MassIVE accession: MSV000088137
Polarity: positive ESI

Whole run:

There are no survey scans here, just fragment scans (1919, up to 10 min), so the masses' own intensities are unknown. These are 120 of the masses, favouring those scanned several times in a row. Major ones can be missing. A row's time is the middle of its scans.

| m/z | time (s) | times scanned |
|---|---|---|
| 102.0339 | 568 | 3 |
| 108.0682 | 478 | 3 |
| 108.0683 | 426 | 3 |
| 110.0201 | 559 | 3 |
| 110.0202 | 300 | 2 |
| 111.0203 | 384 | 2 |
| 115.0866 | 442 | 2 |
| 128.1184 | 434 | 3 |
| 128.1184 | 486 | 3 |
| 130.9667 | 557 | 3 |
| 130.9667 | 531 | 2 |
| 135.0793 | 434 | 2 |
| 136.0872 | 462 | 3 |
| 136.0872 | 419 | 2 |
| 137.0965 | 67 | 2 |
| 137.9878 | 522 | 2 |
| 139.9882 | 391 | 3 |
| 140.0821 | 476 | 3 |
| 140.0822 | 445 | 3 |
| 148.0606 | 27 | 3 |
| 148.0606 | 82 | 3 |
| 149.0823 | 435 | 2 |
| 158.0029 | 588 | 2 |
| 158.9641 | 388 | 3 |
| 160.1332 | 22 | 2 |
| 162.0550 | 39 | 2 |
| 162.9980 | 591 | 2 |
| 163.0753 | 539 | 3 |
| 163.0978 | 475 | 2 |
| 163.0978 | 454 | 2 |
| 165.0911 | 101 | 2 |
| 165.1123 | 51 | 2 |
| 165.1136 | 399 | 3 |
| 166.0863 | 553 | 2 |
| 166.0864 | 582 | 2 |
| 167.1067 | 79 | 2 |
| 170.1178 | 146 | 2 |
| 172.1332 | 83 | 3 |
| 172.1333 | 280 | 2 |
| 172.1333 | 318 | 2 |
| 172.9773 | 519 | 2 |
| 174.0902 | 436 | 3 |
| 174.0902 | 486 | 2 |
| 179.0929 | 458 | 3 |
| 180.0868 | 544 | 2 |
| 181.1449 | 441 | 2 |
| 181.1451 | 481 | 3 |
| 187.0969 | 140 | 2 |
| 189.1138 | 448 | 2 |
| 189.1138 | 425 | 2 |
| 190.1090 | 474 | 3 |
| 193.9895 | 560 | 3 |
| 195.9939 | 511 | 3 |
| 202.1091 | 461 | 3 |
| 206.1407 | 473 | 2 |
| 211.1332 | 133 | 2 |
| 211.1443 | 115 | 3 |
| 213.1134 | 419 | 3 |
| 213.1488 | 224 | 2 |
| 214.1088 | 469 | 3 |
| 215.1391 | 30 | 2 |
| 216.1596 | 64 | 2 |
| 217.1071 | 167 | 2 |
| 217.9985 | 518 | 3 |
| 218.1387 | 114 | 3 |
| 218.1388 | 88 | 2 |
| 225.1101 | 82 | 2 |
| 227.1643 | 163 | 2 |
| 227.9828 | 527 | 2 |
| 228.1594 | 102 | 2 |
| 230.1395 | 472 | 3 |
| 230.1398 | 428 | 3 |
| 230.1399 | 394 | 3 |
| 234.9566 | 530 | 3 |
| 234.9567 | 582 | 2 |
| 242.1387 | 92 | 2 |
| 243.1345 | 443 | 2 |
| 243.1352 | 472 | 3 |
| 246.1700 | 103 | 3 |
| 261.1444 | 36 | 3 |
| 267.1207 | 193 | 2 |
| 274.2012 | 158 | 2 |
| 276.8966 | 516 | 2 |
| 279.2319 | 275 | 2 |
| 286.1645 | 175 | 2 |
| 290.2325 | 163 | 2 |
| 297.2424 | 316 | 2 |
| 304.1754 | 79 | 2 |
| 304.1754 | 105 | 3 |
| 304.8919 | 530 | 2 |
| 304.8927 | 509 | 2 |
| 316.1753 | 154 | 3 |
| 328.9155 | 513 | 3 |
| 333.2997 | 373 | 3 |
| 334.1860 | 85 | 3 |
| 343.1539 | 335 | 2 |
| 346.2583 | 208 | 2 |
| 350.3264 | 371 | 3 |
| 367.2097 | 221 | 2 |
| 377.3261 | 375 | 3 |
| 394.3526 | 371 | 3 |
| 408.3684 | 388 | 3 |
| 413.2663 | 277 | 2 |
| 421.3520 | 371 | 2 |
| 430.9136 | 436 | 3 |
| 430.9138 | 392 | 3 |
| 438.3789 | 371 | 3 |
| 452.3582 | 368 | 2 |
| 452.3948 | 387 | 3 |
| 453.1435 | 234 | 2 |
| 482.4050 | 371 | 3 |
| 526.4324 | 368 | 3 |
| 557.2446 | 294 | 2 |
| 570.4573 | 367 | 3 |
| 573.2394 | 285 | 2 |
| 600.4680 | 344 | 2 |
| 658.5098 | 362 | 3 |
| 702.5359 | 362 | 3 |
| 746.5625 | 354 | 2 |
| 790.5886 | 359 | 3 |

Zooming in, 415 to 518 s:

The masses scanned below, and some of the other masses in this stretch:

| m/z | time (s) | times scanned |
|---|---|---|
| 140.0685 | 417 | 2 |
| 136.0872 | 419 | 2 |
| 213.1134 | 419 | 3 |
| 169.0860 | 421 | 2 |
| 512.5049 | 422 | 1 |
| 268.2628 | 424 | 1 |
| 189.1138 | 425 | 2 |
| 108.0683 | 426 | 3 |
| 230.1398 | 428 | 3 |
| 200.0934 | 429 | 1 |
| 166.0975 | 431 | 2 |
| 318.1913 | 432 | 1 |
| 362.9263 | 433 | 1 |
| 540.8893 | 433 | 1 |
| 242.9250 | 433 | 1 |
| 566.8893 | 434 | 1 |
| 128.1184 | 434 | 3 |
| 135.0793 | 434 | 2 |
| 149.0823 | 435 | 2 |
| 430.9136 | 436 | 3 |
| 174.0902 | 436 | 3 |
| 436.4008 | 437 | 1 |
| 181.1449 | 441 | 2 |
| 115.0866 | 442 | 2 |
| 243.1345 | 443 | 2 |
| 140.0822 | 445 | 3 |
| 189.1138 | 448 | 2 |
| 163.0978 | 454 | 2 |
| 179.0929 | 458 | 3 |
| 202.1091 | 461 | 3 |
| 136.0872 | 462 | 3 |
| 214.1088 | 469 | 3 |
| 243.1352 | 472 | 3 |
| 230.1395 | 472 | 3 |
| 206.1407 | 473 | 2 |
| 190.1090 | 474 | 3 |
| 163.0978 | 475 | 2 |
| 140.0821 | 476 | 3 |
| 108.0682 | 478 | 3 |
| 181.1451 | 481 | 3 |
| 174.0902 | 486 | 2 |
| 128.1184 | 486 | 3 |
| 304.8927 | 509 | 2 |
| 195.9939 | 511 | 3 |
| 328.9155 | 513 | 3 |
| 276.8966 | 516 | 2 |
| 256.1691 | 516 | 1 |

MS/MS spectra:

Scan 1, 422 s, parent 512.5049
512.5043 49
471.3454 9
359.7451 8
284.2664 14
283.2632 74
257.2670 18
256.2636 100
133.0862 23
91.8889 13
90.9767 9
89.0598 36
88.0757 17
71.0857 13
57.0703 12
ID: Ion formula probably C32H66NO3+. This scan alone may not settle the call.
Fragment ions: 57.0703 = C4H9+; 71.0857 = C5H11+; 88.0757 = C4H10NO+; 256.2636 = C16H34NO+; 283.2632 = C18H35O2+; 512.5043 = precursor

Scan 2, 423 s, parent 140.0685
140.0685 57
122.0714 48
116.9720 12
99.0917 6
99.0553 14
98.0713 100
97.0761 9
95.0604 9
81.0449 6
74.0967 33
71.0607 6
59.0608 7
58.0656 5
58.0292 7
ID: Fragments with one fitting formula: 99.0553 C4H7N2O+, 98.0713 C4H8N3+, 95.0604 C5H7N2+, 81.0449 C4H5N2+, 71.0607 C3H7N2+, 59.0608 C2H7N2+, 58.0656 C3H8N+, 58.0292 C2H4NO+.

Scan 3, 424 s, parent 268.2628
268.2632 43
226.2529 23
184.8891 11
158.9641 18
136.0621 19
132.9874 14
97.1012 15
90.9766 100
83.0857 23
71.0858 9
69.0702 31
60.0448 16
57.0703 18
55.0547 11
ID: Ion formula probably C17H34NO+. This scan alone may not settle the call.

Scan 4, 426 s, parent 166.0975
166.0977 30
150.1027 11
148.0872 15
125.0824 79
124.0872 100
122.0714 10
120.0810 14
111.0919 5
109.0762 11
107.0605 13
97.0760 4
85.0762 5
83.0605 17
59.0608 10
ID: Ion C8H12N3O+, likely [M+H]+ of C8H11N3O; structure open.
Chance of each structure for C8H11N3O [M+H]+: N-(2,5-dimethylpyrimidin-4-yl)acetamide, CC(=O)Nc1nc(C)ncc1C (in silico) (0.09); CC(=O)Nc1cnc(C)nc1C (in silico) (0.04); CC(=O)Nc1nc(C)cnc1C (in silico) (0.04); something else (0.83)
Fragment ions: 59.0608 = C2H7N2+; 83.0605 = C4H7N2+ loss of C4H5NO; 85.0762 = C4H9N2+ loss of C4H3NO; 97.0760 = C5H9N2+ loss of C3H3NO; 107.0605 = C6H7N2+ loss of C2H5NO; 109.0762 = C6H9N2+ loss of C2H3NO; 111.0919 = C6H11N2+ loss of C2HNO; 122.0714 = C6H8N3+ loss of C2H4O; 124.0872 = C6H10N3+ loss of C2H2O; 148.0872 = C8H10N3+ loss of H2O; 166.0977 = precursor

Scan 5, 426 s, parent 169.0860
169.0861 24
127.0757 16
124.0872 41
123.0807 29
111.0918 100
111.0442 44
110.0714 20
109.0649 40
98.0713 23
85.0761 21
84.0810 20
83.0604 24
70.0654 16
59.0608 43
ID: Neutral losses: C2H2O to 127.0757, CH2O2 to 123.0807, C2H4O2 to 109.0649. Fragments with one fitting formula: 127.0757 C7H11O2+, 124.0872 C6H10N3+, 123.0807 C8H11O+, 111.0918 C6H11N2+, 111.0442 C6H7O2+, 110.0714 C5H8N3+, 109.0649 C7H9O+, 98.0713 C4H8N3+, 59.0608 C2H7N2+. Possible markers: 110.0714 (histidine immonium).

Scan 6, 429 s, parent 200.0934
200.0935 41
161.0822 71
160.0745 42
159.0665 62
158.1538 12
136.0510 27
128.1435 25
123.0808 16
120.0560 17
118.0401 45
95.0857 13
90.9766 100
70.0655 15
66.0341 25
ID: Ion formula probably C10H10N5+. The call may need more than this one scan.
Fragment ions: 66.0341 = C4H4N+; 118.0401 = C6H4N3+ loss of C4H6N2; 120.0560 = C6H6N3+ loss of C4H4N2; 159.0665 = C8H7N4+ loss of C2H3N; 160.0745 = C8H8N4+•; 161.0822 = C8H9N4+ loss of C2HN; 200.0935 = precursor

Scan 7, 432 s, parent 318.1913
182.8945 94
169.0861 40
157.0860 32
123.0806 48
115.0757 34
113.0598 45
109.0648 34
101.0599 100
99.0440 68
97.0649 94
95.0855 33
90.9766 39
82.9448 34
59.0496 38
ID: Ion C15H28NO6+, likely [M+NH4]+ of C15H24O6; structure open.
Fragment ions: 59.0496 = C3H7O+; 95.0855 = C7H11+; 97.0649 = C6H9O+; 99.0440 = C5H7O2+; 101.0599 = C5H9O2+; 109.0648 = C7H9O+; 113.0598 = C6H9O2+; 115.0757 = C6H11O2+; 123.0806 = C8H11O+; 157.0860 = C8H13O3+; 169.0861 = C9H13O3+

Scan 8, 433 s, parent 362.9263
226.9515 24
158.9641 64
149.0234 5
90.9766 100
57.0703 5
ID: Reads as salt cluster ion.

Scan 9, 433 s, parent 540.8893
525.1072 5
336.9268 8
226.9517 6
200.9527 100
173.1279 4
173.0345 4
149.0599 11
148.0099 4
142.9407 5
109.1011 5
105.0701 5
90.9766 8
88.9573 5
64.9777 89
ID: Reads as inorganic or metal-containing ion.

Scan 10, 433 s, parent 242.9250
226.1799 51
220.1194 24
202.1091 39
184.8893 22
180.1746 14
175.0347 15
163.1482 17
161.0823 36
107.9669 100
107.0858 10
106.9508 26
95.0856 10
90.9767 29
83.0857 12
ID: Unknown.

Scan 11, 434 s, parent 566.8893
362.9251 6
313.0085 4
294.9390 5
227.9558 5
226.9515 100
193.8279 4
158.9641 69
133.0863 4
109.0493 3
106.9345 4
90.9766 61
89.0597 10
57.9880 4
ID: Reads as salt cluster ion.

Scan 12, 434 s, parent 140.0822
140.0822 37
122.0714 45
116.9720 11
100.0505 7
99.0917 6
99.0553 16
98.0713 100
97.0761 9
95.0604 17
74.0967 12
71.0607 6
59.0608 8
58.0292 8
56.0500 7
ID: Ion C6H10N3O+, likely [M+H]+ of C6H9N3O; structure open.
Fragment ions: 56.0500 = C3H6N+ loss of C3H4N2O; 58.0292 = C2H4NO+ loss of C4H6N2; 59.0608 = C2H7N2+ loss of C4H3NO; 71.0607 = C3H7N2+ loss of C3H3NO; 95.0604 = C5H7N2+ loss of CH3NO; 97.0761 = C5H9N2+ loss of HNCO; 98.0713 = C4H8N3+ loss of C2H2O; 99.0553 = C4H7N2O+ loss of C2H3N; 100.0505 = C3H6N3O+ loss of C3H4; 122.0714 = C6H8N3+ loss of H2O; 140.0822 = precursor

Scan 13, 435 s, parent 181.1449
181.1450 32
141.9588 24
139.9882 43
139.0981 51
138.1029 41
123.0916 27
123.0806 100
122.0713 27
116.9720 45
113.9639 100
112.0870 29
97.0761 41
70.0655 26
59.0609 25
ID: The ion is C9H17N4+. This scan alone may not settle the call.
Fragment ions: 59.0609 = C2H7N2+; 70.0655 = C4H8N+; 97.0761 = C5H9N2+ loss of C4H8N2; 112.0870 = C5H10N3+ loss of C4H7N; 122.0713 = C6H8N3+ loss of C3H9N; 123.0916 = C7H11N2+ loss of C2H6N2; 138.1029 = C7H12N3+ loss of C2H5N; 139.0981 = C6H11N4+ loss of C3H6; 181.1450 = precursor

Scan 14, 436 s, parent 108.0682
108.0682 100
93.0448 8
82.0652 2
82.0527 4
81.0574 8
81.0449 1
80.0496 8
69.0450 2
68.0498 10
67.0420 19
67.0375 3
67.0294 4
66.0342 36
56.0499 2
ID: Neutral losses: HCN to 81.0574. Fragments with one fitting formula: 93.0448 C5H5N2+, 80.0496 C5H6N+, 69.0450 C3H5N2+, 68.0498 C4H6N+, 67.0294 C3H3N2+, 66.0342 C4H4N+.

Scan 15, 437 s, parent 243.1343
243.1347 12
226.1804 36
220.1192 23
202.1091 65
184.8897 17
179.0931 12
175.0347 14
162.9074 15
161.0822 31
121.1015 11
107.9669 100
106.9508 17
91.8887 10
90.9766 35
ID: Fragments with one fitting formula: 161.0822 C8H9N4+, 121.1015 C9H13+.

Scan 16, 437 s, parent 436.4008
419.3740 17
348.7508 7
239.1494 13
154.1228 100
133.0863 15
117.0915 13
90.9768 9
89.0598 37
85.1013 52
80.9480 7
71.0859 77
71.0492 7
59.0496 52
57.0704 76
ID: Ion formula probably C24H54NO5+. Class: Organooxygen compounds. This scan alone may not settle the call.
Fragment ions: 57.0704 = C4H9+; 59.0496 = C3H7O+; 71.0492 = C4H7O+; 71.0859 = C5H11+; 85.1013 = C6H13+; 117.0915 = C6H13O2+; 154.1228 = C9H16NO+; 419.3740 = C24H51O5+ loss of NH3

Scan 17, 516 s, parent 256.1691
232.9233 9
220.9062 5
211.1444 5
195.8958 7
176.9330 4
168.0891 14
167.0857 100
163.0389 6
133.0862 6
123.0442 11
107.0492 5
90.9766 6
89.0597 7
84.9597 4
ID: The ion is C17H22NO+. This scan alone may not settle the call.
Fragment ions: 107.0492 = C7H7O+; 167.0857 = C13H11+ loss of C4H11NO

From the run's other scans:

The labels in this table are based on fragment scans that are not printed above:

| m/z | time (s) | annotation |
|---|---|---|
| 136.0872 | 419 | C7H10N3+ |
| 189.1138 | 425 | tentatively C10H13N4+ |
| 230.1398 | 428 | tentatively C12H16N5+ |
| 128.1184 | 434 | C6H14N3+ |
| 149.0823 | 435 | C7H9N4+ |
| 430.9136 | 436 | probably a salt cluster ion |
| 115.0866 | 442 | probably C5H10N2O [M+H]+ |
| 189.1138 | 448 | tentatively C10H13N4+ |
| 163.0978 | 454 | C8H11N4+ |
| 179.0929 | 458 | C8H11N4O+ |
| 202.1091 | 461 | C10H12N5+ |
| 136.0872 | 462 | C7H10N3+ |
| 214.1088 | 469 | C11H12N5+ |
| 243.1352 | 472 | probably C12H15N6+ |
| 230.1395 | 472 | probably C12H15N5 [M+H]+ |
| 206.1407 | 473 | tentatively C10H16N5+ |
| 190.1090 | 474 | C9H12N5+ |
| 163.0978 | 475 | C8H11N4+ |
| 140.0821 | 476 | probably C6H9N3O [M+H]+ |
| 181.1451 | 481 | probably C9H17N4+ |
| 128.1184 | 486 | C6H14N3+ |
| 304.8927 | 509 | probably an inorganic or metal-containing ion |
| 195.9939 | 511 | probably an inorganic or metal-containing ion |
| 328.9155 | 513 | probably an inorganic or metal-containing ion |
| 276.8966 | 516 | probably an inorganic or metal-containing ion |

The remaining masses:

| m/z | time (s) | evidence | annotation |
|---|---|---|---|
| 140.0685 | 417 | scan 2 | not assigned |
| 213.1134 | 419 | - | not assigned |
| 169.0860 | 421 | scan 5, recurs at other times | not assigned (perhaps background, or a peak's tail) |
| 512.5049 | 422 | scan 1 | tentatively C32H66NO3+ |
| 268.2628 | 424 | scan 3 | tentatively C17H34NO+ |
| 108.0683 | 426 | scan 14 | not assigned |
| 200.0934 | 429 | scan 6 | tentatively C10H10N5+ |
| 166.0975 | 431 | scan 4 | probably C8H11N3O [M+H]+ |
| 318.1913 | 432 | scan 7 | probably C15H24O6 [M+NH4]+ |
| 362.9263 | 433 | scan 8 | probably a salt cluster ion |
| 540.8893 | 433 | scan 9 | probably an inorganic or metal-containing ion |
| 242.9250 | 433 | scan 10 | not assigned |
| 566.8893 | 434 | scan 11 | probably a salt cluster ion |
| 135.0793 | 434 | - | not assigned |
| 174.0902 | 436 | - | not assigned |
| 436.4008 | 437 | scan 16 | tentatively C24H54NO5+ |
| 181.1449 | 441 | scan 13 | probably C9H17N4+ |
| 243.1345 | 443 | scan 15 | not assigned |
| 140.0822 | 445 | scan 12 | probably C6H9N3O [M+H]+ |
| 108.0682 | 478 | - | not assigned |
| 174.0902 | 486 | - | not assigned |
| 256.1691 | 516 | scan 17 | probably C17H22NO+ |